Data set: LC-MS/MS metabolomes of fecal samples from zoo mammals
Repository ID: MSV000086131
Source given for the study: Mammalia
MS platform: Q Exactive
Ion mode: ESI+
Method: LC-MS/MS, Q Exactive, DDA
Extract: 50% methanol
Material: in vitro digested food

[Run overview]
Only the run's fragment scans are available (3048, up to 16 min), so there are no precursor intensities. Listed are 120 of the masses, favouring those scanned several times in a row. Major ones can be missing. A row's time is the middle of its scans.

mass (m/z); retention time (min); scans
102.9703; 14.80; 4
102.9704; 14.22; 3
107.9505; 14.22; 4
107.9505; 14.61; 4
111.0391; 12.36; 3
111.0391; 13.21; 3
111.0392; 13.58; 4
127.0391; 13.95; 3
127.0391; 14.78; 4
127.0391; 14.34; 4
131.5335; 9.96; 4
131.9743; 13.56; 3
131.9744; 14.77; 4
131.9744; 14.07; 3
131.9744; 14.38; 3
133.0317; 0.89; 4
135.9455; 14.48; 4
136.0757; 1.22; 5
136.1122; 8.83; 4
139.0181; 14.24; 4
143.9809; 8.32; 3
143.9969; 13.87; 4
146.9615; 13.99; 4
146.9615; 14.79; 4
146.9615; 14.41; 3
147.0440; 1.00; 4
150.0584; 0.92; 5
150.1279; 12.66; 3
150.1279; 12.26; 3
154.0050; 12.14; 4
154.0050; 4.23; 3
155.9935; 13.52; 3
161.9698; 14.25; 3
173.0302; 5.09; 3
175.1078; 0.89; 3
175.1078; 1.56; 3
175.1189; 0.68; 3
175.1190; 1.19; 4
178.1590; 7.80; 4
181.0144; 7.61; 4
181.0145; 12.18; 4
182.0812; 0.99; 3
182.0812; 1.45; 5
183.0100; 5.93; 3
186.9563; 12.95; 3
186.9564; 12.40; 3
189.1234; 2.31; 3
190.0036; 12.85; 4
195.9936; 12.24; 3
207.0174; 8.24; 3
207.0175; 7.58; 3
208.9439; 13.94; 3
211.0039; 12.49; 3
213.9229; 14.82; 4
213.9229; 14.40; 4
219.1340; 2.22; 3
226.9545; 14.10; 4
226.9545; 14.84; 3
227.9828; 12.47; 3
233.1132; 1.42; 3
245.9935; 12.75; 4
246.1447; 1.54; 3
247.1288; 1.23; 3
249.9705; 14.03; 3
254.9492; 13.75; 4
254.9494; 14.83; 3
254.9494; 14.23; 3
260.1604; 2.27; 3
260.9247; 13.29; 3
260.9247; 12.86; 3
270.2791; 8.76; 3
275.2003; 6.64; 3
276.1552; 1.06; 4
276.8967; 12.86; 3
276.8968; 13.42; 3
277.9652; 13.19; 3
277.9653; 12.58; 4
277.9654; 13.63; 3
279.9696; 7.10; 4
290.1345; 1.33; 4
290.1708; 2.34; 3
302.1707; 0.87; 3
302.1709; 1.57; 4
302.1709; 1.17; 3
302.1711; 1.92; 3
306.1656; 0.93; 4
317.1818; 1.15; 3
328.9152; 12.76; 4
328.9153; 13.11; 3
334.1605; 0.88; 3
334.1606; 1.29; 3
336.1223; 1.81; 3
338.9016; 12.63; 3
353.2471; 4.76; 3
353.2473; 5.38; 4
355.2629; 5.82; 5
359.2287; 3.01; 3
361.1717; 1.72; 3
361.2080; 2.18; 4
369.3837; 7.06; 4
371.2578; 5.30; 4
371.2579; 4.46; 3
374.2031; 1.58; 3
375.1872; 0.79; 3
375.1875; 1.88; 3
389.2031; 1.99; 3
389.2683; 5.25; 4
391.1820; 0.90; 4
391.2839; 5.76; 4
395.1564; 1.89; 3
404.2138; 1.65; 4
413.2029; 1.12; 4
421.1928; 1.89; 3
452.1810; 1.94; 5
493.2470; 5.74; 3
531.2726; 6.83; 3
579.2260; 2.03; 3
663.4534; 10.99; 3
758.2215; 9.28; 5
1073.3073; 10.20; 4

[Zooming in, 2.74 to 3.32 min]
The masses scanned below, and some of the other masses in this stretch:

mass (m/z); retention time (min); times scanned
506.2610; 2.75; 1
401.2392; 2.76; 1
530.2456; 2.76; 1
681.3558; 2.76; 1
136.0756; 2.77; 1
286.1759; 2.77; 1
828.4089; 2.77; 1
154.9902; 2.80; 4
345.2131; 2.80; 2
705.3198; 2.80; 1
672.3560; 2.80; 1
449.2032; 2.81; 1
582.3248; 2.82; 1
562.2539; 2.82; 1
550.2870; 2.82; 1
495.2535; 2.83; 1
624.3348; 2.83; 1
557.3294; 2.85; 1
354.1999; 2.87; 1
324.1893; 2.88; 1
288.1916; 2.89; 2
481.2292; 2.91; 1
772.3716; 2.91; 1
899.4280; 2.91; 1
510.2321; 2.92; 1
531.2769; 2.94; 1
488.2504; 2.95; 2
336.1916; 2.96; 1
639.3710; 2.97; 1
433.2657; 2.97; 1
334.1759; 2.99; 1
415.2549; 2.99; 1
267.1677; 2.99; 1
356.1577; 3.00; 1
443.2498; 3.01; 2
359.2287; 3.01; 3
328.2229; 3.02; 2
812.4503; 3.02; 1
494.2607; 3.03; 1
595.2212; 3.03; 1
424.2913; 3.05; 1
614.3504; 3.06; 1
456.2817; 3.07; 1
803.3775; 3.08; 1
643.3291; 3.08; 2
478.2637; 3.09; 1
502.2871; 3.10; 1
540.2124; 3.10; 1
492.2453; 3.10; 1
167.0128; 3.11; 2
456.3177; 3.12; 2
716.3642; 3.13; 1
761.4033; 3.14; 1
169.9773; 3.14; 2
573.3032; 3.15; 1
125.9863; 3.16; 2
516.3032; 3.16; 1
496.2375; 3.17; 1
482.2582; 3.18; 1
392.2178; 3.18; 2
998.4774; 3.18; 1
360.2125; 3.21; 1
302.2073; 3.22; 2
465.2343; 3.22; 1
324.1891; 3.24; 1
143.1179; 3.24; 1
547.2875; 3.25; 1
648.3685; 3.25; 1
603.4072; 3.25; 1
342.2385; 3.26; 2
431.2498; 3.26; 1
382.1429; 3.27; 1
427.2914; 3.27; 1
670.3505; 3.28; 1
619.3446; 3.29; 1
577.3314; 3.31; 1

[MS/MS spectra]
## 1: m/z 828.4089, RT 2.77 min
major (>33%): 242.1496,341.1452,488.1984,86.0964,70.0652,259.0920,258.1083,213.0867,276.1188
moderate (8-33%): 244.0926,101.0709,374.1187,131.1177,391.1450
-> No formula scored well. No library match.

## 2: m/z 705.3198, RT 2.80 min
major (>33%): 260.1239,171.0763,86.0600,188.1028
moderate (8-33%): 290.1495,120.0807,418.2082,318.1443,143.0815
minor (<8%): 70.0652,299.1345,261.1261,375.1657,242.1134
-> C31H45N8O11+; most likely C31H44N8O11 as [M+H]+. No structure assigned. (p = 0.91).
Annotated peaks: 318.1443 = C16H20N3O4+ | 290.1495 = C15H20N3O3+ | 260.1239 = C10H18N3O5+ | 242.1134 = C10H16N3O4+ | 188.1028 = C7H14N3O3+ | 171.0763 = C7H11N2O3+ | 143.0815 = C6H11N2O2+ | 120.0807 = C8H10N+ | 86.0600 = C4H8NO+ | 70.0652 = C4H8N+

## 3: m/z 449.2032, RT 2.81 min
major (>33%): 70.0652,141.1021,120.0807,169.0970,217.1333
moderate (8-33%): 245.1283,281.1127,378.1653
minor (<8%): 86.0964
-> C21H29N4O7+; most likely C21H28N4O7 as [M+H]+. No structure assigned. (p = 1.00). Likely class: Polypeptides.
Annotated peaks: 378.1653 = C18H24N3O6+ loss of C3H5NO | 281.1127 = C13H17N2O5+ loss of C8H12N2O2 | 245.1283 = C14H17N2O2+ | 217.1333 = C13H17N2O+ | 169.0970 = C8H13N2O2+ | 141.1021 = C7H13N2O+ | 120.0807 = C8H10N+ | 86.0964 = C5H12N+ | 70.0652 = C4H8N+
Chance of each structure for C21H28N4O7 [M+H]+: CC(N)C(=O)N1CCCC1C(=O)NC(Cc1ccccc1)C(=O)NC(CC(=O)O)C(=O)O (in silico): 22% | other: 78%

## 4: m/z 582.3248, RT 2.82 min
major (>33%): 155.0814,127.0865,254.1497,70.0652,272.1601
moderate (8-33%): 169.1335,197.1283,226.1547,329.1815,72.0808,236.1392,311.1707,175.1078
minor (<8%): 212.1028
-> C26H44N7O8+; most likely C26H43N7O8 as [M+H]+. No structure assigned. (p = 0.94).
Annotated peaks: 329.1815 = C14H25N4O5+ | 272.1601 = C12H22N3O4+ | 254.1497 = C12H20N3O3+ | 236.1392 = C12H18N3O2+ | 226.1547 = C11H20N3O2+ | 212.1028 = C9H14N3O3+ | 197.1283 = C10H17N2O2+ | 175.1078 = C7H15N2O3+ | 169.1335 = C9H17N2O+ | 155.0814 = C7H11N2O2+ | 127.0865 = C6H11N2O+ | 72.0808 = C4H10N+ | 70.0652 = C4H8N+
Chance of each structure for C26H43N7O8 [M+H]+: CC(C)C(NC(=O)C1CCCN1C(=O)CN)C(=O)NCC(=O)N1CCCC1C(=O)NC(C(=O)NCC(=O)O)C(C)C (in silico): 18% | other: 82%

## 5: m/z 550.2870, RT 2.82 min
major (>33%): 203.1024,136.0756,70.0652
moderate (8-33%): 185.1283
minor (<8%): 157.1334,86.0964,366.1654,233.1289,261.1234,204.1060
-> [2M+NH4]+ of C13H18N2O4; a weak lead is H-Thr-Phe-OH, CC(O)C(N)C(=O)NC(Cc1ccccc1)C(=O)O or something close to it. This ion alone may not settle the call. (p = 0.52).
Annotated peaks: 366.1654 = C17H24N3O6+ loss of C9H16N2O2 | 261.1234 = C14H17N2O3+ | 233.1289 = C13H17N2O2+ | 203.1024 = C8H15N2O4+ | 185.1283 = C9H17N2O2+ | 157.1334 = C8H17N2O+ | 136.0756 = C8H10NO+ | 86.0964 = C5H12N+ | 70.0652 = C4H8N+

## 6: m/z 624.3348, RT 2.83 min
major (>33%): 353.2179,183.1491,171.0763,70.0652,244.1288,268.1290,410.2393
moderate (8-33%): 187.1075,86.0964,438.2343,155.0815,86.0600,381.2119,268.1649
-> C28H46N7O9+; most likely C28H45N7O9 as [M+H]+. No structure assigned. (p = 0.94). Likely class: Polypeptides.
Annotated peaks: 438.2343 = C20H32N5O6+ loss of C8H14N2O3 | 268.1649 = C13H22N3O3+ | 268.1290 = C12H18N3O4+ | 244.1288 = C10H18N3O4+ | 187.1075 = C8H15N2O3+ | 183.1491 = C10H19N2O+ | 171.0763 = C7H11N2O3+ | 155.0815 = C7H11N2O2+ | 86.0964 = C5H12N+ | 86.0600 = C4H8NO+ | 70.0652 = C4H8N+

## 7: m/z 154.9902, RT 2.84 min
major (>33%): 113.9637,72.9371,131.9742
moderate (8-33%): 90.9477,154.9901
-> Reads as inorganic or metal-containing ion. (p = 0.80)

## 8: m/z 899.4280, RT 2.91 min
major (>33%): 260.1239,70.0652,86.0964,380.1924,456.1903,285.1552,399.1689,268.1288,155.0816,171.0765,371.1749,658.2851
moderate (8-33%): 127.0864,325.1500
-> Ion formula probably C38H63N10O13S+. (p = 0.52).
Annotated peaks: 171.0765 = C7H11N2O3+ | 155.0816 = C7H11N2O2+ | 127.0864 = C6H11N2O+ | 86.0964 = C5H12N+ | 70.0652 = C4H8N+

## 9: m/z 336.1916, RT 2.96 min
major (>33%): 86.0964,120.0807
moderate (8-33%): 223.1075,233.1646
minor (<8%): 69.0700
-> [M+H]+ of C17H25N3O4; a weak lead is Leu-Phe-Gly, CC(C)CC(N)C(=O)NC(Cc1ccccc1)C(=O)NCC(=O)O or something close to it. (p = 0.52). Likely class: Polypeptides.
Annotated peaks: 233.1646 = C14H21N2O+ loss of C3H5NO3 | 223.1075 = C11H15N2O3+ loss of C6H11NO | 120.0807 = C8H10N+ | 86.0964 = C5H12N+
Chance of each structure for C17H25N3O4 [M+H]+: Leu-Phe-Gly, CC(C)CC(N)C(=O)NC(Cc1ccccc1)C(=O)NCC(=O)O: 38% | Ile-Phe-Gly, CCC(C)C(N)C(=O)NC(Cc1ccccc1)C(=O)NCC(=O)O: 7% | other: 55%

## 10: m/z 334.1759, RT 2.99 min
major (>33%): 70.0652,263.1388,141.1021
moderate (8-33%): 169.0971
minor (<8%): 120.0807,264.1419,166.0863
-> [M+H]+ of C17H23N3O4; probably Ala-Pro-Phe, CC(N)C(=O)N1CCCC1C(=O)NC(Cc1ccccc1)C(=O)O or a near isomer. (p = 0.74). Likely class: Polypeptides.
Annotated peaks: 263.1388 = C14H19N2O3+ loss of C3H5NO | 169.0971 = C8H13N2O2+ loss of C9H11NO2 | 166.0863 = C9H12NO2+ loss of C8H12N2O2 | 141.1021 = C7H13N2O+ loss of C10H11NO3 | 120.0807 = C8H10N+ | 70.0652 = C4H8N+

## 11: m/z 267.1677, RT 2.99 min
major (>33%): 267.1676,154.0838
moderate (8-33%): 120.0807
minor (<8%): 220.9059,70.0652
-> Formula candidates: C12H24N2NaO3+, score 0.10. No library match.

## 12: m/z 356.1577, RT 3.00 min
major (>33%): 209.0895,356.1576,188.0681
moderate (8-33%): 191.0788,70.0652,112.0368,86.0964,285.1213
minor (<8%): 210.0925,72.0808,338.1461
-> Comes out with scan 10, and the two masses fit one molecule, C17H23N3O4, as [M+H]+ there and [M+Na]+ here. [M+Na]+ of C17H23N3O4; a weak lead is Ala-Pro-Phe, CC(N)C(=O)N1CCCC1C(=O)NC(Cc1ccccc1)C(=O)O or something close to it. This ion alone may not settle the call. (p = 0.65).
Annotated peaks: 356.1576 = C17H23N3NaO4+ (precursor) | 285.1213 = C14H18N2NaO3+ loss of C3H5NO | 209.0895 = C8H14N2NaO3+ loss of C9H9NO | 191.0788 = C8H12N2NaO2+ loss of C9H11NO2 | 188.0681 = C9H11NNaO2+ loss of C8H12N2O2 | 112.0368 = C3H7NNaO2+ | 86.0964 = C5H12N+ | 70.0652 = C4H8N+

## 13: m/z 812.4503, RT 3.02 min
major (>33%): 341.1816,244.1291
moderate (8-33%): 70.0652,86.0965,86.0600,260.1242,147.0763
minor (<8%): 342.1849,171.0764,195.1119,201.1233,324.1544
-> No formula scored well. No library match.

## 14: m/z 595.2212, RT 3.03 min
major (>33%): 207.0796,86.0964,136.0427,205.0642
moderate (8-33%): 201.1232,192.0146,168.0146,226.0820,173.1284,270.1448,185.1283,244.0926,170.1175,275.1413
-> C22H39N6O9S2+; most likely C22H38N6O9S2 as [M+H]+. No structure assigned. (p = 0.82).
Annotated peaks: 270.1448 = C12H20N3O4+ | 226.0820 = C9H12N3O4+ | 201.1232 = C9H17N2O3+ | 185.1283 = C9H17N2O2+ | 173.1284 = C8H17N2O2+ | 170.1175 = C9H16NO2+ | 136.0427 = C4H10NO2S+ | 86.0964 = C5H12N+

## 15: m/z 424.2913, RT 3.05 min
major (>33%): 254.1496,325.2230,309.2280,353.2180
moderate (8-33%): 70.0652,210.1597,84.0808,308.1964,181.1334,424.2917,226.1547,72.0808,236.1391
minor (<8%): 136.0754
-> Ion formula probably C21H38N5O4+. (p = 0.50).
Annotated peaks: 424.2917 = C21H38N5O4+ (precursor) | 353.2180 = C17H29N4O4+ loss of C4H9N | 325.2230 = C16H29N4O3+ loss of C5H9NO | 309.2280 = C16H29N4O2+ loss of C5H9NO2 | 308.1964 = C16H26N3O3+ loss of C5H12N2O | 254.1496 = C12H20N3O3+ loss of C9H18N2O | 236.1391 = C12H18N3O2+ loss of C9H20N2O2 | 226.1547 = C11H20N3O2+ loss of C10H18N2O2 | 210.1597 = C11H20N3O+ | 181.1334 = C10H17N2O+ | 136.0754 = C8H10NO+ | 84.0808 = C5H10N+ | 72.0808 = C4H10N+ | 70.0652 = C4H8N+

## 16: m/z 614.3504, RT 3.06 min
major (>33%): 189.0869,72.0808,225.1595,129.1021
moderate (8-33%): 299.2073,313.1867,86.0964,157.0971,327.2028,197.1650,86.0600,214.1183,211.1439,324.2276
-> C27H48N7O9+; most likely C27H47N7O9 as [M+H]+. No structure assigned. (p = 0.88).
Annotated peaks: 327.2028 = C15H27N4O4+ | 324.2276 = C17H30N3O3+ | 313.1867 = C14H25N4O4+ | 299.2073 = C14H27N4O3+ | 225.1595 = C12H21N2O2+ | 214.1183 = C9H16N3O3+ | 211.1439 = C11H19N2O2+ | 197.1650 = C11H21N2O+ | 189.0869 = C7H13N2O4+ | 157.0971 = C7H13N2O2+ | 129.1021 = C6H13N2O+ | 86.0964 = C5H12N+ | 86.0600 = C4H8NO+ | 72.0808 = C4H10N+

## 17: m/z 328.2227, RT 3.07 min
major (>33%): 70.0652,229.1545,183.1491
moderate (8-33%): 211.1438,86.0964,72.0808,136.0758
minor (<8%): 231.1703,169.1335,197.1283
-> [M+H]+ of C16H29N3O4; a weak lead is Diprotin B, CC(C)CC(NC(=O)C1CCCN1C(=O)C(N)C(C)C)C(=O)O or something close to it. (p = 0.52). Likely class: Carboxylic acids and derivatives.
Annotated peaks: 231.1703 = C11H23N2O3+ loss of C5H7NO | 229.1545 = C11H21N2O3+ loss of C5H9NO | 211.1438 = C11H19N2O2+ loss of C5H11NO2 | 183.1491 = C10H19N2O+ loss of C6H11NO3 | 169.1335 = C9H17N2O+ loss of C7H13NO3 | 136.0758 = C8H10NO+ loss of C8H20N2O3 | 86.0964 = C5H12N+ | 72.0808 = C4H10N+ | 70.0652 = C4H8N+
Chance of each structure for C16H29N3O4 [M+H]+: Diprotin B, CC(C)CC(NC(=O)C1CCCN1C(=O)C(N)C(C)C)C(=O)O: 30% | CCC(C)C(NC(=O)C1CCCN1C(=O)C(N)C(C)C)C(=O)O: 11% | other: 59%

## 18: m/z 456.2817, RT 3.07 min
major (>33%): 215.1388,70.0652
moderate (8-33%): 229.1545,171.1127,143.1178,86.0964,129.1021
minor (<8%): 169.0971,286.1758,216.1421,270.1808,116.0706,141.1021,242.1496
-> [M+H]+ of C21H37N5O6; a weak lead is CC(N)C(=O)NC(C)C(=O)N1CCCC1C(=O)NC(C(=O)NC(C(=O)O)C(C)C)C(C)C or something close to it. (p = 0.51). Likely class: Polypeptides.
Annotated peaks: 286.1758 = C13H24N3O4+ loss of C8H14N2O2 | 229.1545 = C11H21N2O3+ | 215.1388 = C10H19N2O3+ | 171.1127 = C8H15N2O2+ | 169.0971 = C8H13N2O2+ | 143.1178 = C7H15N2O+ | 129.1021 = C6H13N2O+ | 86.0964 = C5H12N+ | 70.0652 = C4H8N+

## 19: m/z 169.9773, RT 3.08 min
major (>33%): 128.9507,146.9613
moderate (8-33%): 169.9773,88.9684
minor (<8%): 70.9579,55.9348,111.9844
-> Reads as inorganic or metal-containing ion. (p = 0.80)

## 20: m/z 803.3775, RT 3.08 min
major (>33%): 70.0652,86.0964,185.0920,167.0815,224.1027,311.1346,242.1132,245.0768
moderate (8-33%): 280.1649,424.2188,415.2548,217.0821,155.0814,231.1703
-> C33H55N8O15+; most likely C33H54N8O15 as [M+H]+. No structure assigned. (p = 0.88). Likely class: Polypeptides.
Annotated peaks: 280.1649 = C14H22N3O3+ | 245.0768 = C9H13N2O6+ | 242.1132 = C10H16N3O4+ | 231.1703 = C11H23N2O3+ | 224.1027 = C10H14N3O3+ | 217.0821 = C8H13N2O5+ | 185.0920 = C8H13N2O3+ | 167.0815 = C8H11N2O2+ | 155.0814 = C7H11N2O2+ | 86.0964 = C5H12N+ | 70.0652 = C4H8N+

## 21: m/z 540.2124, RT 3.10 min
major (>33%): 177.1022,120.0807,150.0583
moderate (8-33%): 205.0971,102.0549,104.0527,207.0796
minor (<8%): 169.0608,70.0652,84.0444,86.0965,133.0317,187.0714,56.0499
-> C23H34N5O8S+; most likely C23H33N5O8S as [M+H]+. No structure assigned. (p = 0.99).
Annotated peaks: 205.0971 = C11H13N2O2+ | 187.0714 = C7H11N2O4+ | 177.1022 = C10H13N2O+ | 169.0608 = C7H9N2O3+ | 150.0583 = C5H12NO2S+ | 133.0317 = C5H9O2S+ | 120.0807 = C8H10N+ | 104.0527 = C4H10NS+ | 102.0549 = C4H8NO2+ | 86.0965 = C5H12N+ | 84.0444 = C4H6NO+ | 70.0652 = C4H8N+
Chance of each structure for C23H33N5O8S [M+H]+: CSCCC(NC(=O)CNC(=O)C(CCC(=O)O)NC(=O)C(Cc1ccccc1)NC(=O)CN)C(=O)O (in silico): 21% | other: 79%

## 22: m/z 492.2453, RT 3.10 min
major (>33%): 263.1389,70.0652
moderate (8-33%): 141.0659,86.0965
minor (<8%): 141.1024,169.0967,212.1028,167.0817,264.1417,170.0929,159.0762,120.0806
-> Ion formula probably C23H34N5O7+. (p = 0.77).
Annotated peaks: 263.1389 = C14H19N2O3+ | 212.1028 = C9H14N3O3+ | 170.0929 = C7H12N3O2+ | 169.0967 = C8H13N2O2+ | 167.0817 = C8H11N2O2+ | 141.1024 = C7H13N2O+ | 141.0659 = C6H9N2O2+ | 86.0965 = C5H12N+ | 70.0652 = C4H8N+

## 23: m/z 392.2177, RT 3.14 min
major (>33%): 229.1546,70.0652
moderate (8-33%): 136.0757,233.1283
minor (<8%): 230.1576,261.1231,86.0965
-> [M+H]+ of C20H29N3O5; a weak lead is Tyr-Pro-Ile, CCC(C)C(NC(=O)C1CCCN1C(=O)C(N)Cc1ccc(O)cc1)C(=O)O or something close to it. (p = 0.53).
Annotated peaks: 261.1231 = C14H17N2O3+ loss of C6H13NO2 | 233.1283 = C13H17N2O2+ loss of C7H13NO3 | 229.1546 = C11H21N2O3+ loss of C9H9NO2 | 136.0757 = C8H10NO+ | 70.0652 = C4H8N+
Chance of each structure for C20H29N3O5 [M+H]+: Tyr-Pro-Ile, CCC(C)C(NC(=O)C1CCCN1C(=O)C(N)Cc1ccc(O)cc1)C(=O)O: 19% | Tyr-Pro-Leu, CC(C)CC(NC(=O)C1CCCN1C(=O)C(N)Cc1ccc(O)cc1)C(=O)O: 18% | other: 63%

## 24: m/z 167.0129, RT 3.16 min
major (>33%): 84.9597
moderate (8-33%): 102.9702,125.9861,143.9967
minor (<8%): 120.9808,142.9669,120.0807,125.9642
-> Reads as inorganic or metal-containing ion. (p = 0.80)

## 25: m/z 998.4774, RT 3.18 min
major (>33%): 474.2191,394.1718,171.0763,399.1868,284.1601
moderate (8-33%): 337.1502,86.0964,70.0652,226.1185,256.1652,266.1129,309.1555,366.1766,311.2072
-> No formula scored well. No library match.

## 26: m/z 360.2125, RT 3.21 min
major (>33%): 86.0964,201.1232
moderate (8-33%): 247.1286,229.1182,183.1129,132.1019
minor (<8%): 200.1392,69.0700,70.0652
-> C16H30N3O6+; most likely C16H29N3O6 as [M+H]+. No structure assigned. (p = 0.99).
Annotated peaks: 247.1286 = C10H19N2O5+ loss of C6H11NO | 229.1182 = C10H17N2O4+ loss of C6H13NO2 | 201.1232 = C9H17N2O3+ loss of C7H13NO3 | 183.1129 = C9H15N2O2+ loss of C7H15NO4 | 132.1019 = C6H14NO2+ | 86.0964 = C5H12N+
Chance of each structure for C16H29N3O6 [M+H]+: Ile-Asp-Ile, CCC(C)C(N)C(=O)NC(CC(=O)O)C(=O)NC(C(=O)O)C(C)CC: 13% | Leu-Asp-Ile, CCC(C)C(NC(=O)C(CC(=O)O)NC(=O)C(N)CC(C)C)C(=O)O: 8% | Ile-Asp-Leu, CCC(C)C(N)C(=O)NC(CC(=O)O)C(=O)NC(CC(C)C)C(=O)O: 6% | Leu-Asp-Leu, CC(C)CC(N)C(=O)NC(CC(=O)O)C(=O)NC(CC(C)C)C(=O)O: 6% | other: 67%

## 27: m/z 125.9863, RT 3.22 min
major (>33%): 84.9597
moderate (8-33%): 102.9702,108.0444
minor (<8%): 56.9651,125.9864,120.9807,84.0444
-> Likely calcium adduct ion: CaC3H4NO2+. (p = 0.65)

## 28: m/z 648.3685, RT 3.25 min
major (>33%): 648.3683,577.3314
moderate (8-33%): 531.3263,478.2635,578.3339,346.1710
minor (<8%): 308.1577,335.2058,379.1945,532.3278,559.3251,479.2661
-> C29H51N7NaO8+; most likely C29H51N7O8 as [M+Na]+. No structure assigned. (p = 0.86). Likely class: Polypeptides.
Annotated peaks: 648.3683 = C29H51N7NaO8+ (precursor) | 577.3314 = C26H46N6NaO7+ loss of C3H5NO | 559.3251 = C28H43N6O6+ | 531.3263 = C25H44N6NaO5+ loss of C4H7NO3 | 308.1577 = C13H23N3NaO4+

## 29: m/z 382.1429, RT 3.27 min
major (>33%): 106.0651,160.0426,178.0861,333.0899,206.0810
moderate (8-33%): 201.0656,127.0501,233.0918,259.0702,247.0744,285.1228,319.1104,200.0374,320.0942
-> C17H24N3O5S+; most likely C17H23N3O5S as [M+H]+. No structure assigned. (p = 0.81). Likely class: Carboxylic acids and derivatives.
Annotated peaks: 333.0899 = C16H17N2O4S+ | 320.0942 = C16H18NO4S+ loss of CH6N2O | 319.1104 = C16H19N2O3S+ loss of CH5NO2 | 285.1228 = C16H17N2O3+ | 247.0744 = C9H15N2O4S+ loss of C8H9NO | 233.0918 = C12H13N2O3+ loss of C5H11NO2S | 206.0810 = C11H12NO3+ loss of C6H12N2O2S | 201.0656 = C11H9N2O2+ loss of C6H15NO3S | 200.0374 = C8H10NO3S+ loss of C9H14N2O2 | 178.0861 = C10H12NO2+ | 160.0426 = C6H10NO2S+ | 127.0501 = C5H7N2O2+ | 106.0651 = C7H8N+
Chance of each structure for C17H23N3O5S [M+H]+: COC(=O)C(NC(=O)C(N)c1ccccc1)C1NC(C(=O)O)C(C)(C)S1 (in silico): 14% | other: 86%

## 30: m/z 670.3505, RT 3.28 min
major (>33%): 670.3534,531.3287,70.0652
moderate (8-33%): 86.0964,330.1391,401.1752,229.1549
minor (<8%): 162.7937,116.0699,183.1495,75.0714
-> Appears at about the same time as scan 28, and together they fit one molecule, C29H51N7O8, as [M+Na]+ there and [M+2Na-H]+ here. Without that clue: No formula scored well. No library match.

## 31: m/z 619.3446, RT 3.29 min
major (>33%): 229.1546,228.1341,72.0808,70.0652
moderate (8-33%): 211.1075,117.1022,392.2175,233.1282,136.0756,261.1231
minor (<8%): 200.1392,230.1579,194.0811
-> [M+H]+ of C30H46N6O8; a weak lead is CCC(C)C(NC(=O)C(Cc1ccc(O)cc1)NC(=O)C(CCC(N)=O)NC(=O)C1CCCN1C(=O)C(N)C(C)C)C(=O)O or something close to it. (p = 0.52).
Annotated peaks: 392.2175 = C20H30N3O5+ | 261.1231 = C14H17N2O3+ | 233.1282 = C13H17N2O2+ | 229.1546 = C11H21N2O3+ | 228.1341 = C10H18N3O3+ | 211.1075 = C10H15N2O3+ | 200.1392 = C9H18N3O2+ | 136.0756 = C8H10NO+ | 117.1022 = C5H13N2O+ | 72.0808 = C4H10N+ | 70.0652 = C4H8N+

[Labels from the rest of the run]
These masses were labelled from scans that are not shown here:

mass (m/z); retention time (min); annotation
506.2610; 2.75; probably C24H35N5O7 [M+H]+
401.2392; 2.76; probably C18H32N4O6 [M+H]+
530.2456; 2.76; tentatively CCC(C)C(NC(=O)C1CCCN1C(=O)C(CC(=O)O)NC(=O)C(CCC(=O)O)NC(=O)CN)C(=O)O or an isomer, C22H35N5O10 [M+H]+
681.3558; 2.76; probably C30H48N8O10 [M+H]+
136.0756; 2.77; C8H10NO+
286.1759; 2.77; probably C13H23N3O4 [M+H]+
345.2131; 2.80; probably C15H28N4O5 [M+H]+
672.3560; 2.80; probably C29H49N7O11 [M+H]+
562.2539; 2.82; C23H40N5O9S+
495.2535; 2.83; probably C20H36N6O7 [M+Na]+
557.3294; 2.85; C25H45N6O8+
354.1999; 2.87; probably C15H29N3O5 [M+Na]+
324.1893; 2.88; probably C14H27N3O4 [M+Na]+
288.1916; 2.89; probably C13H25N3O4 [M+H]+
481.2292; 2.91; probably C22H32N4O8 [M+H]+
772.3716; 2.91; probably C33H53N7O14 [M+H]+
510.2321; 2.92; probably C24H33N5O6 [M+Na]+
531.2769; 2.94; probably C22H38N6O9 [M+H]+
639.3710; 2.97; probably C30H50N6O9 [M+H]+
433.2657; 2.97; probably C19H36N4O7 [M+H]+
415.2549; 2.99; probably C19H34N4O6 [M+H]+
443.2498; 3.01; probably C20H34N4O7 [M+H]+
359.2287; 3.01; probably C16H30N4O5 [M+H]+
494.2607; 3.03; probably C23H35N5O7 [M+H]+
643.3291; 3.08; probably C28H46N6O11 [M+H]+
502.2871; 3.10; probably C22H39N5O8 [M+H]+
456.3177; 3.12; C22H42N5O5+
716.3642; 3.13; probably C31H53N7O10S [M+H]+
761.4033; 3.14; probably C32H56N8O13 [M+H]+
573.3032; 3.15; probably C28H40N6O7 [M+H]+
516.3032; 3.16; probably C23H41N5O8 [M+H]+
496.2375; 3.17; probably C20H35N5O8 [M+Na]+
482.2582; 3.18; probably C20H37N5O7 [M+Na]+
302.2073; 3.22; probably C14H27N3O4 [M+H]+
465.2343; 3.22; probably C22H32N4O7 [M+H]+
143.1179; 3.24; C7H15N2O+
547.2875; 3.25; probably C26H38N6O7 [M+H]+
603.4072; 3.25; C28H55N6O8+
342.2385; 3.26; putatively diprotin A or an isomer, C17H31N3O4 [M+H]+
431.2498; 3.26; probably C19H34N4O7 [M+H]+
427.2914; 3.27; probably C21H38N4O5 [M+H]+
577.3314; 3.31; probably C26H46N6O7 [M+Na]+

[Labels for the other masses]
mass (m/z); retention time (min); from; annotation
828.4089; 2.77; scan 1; not assigned
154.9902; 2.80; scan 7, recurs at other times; probably an inorganic or metal-containing ion (perhaps background, or a peak's tail)
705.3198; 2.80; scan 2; probably C31H44N8O11 [M+H]+
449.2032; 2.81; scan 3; probably C21H28N4O7 [M+H]+
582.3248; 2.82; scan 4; probably C26H43N7O8 [M+H]+
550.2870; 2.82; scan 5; tentatively H-Thr-Phe-OH or an isomer, C13H18N2O4 [2M+NH4]+
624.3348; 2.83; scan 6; probably C28H45N7O9 [M+H]+
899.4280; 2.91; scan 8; tentatively C38H63N10O13S+
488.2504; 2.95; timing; probably [M+H]+ of the molecule that gives 510.2321 (C24H33N5O6)
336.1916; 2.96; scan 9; tentatively Leu-Phe-Gly or an isomer, C17H25N3O4 [M+H]+
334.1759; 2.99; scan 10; likely Ala-Pro-Phe or an isomer, C17H23N3O4 [M+H]+
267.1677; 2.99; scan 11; not assigned
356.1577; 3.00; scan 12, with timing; probably [M+Na]+ of the molecule that gives 334.1759 (likely Ala-Pro-Phe or an isomer)
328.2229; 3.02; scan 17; tentatively Diprotin B or an isomer, C16H29N3O4 [M+H]+
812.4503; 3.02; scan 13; not assigned
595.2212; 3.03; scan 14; probably C22H38N6O9S2 [M+H]+
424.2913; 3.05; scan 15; tentatively C21H38N5O4+
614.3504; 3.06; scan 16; probably C27H47N7O9 [M+H]+
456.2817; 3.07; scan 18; tentatively CC(N)C(=O)NC(C)C(=O)N1CCCC1C(=O)NC(C(=O)NC(C(=O)O)C(C)C)C(C)C or an isomer, C21H37N5O6 [M+H]+
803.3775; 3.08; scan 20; probably C33H54N8O15 [M+H]+
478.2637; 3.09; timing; probably [M+Na]+ of the molecule that gives 456.2817 (C21H37N5O6)
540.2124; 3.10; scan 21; probably C23H33N5O8S [M+H]+
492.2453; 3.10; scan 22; tentatively C23H34N5O7+
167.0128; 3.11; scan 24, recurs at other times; probably an inorganic or metal-containing ion (perhaps background, or a peak's tail)
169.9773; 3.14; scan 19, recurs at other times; probably an inorganic or metal-containing ion (perhaps background, or a peak's tail)
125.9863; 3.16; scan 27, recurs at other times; probably a calcium adduct ion (perhaps background, or a peak's tail)
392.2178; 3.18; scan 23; tentatively Tyr-Pro-Ile or an isomer, C20H29N3O5 [M+H]+
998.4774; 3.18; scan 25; not assigned
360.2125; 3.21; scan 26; probably C16H29N3O6 [M+H]+
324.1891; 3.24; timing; probably [M+Na]+ of the molecule that gives 302.2073 (C14H27N3O4)
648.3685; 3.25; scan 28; probably C29H51N7O8 [M+Na]+
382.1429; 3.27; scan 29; probably C17H23N3O5S [M+H]+
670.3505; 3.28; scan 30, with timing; probably [M+2Na-H]+ of the molecule that gives 648.3685 (C29H51N7O8)
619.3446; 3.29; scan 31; tentatively CCC(C)C(NC(=O)C(Cc1ccc(O)cc1)NC(=O)C(CCC(N)=O)NC(=O)C1CCCN1C(=O)C(N)C(C)C)C(=O)O or an isomer, C30H46N6O8 [M+H]+

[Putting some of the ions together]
- At 2.92 min, 2 masses probably come from one molecule, C24H33N5O6: 510.2321 [M+Na]+ and 488.2504 [M+H]+.
- At 2.99 min, 2 masses probably come from one molecule, likely Ala-Pro-Phe or an isomer (C17H23N3O4): 334.1759 [M+H]+ and 356.1577 [M+Na]+.
- At 3.07 min, 2 masses probably come from one molecule, tentatively CC(N)C(=O)NC(C)C(=O)N1CCCC1C(=O)NC(C(=O)NC(C(=O)O)C(C)C)C(C)C or an isomer (C21H37N5O6): 456.2817 [M+H]+ and 478.2637 [M+Na]+.
- At 3.22 min, 2 masses probably come from one molecule, C14H27N3O4: 302.2073 [M+H]+ and 324.1891 [M+Na]+.
- At 3.25 min, 2 masses probably come from one molecule, C29H51N7O8: 648.3685 [M+Na]+ and 670.3505 [M+2Na-H]+.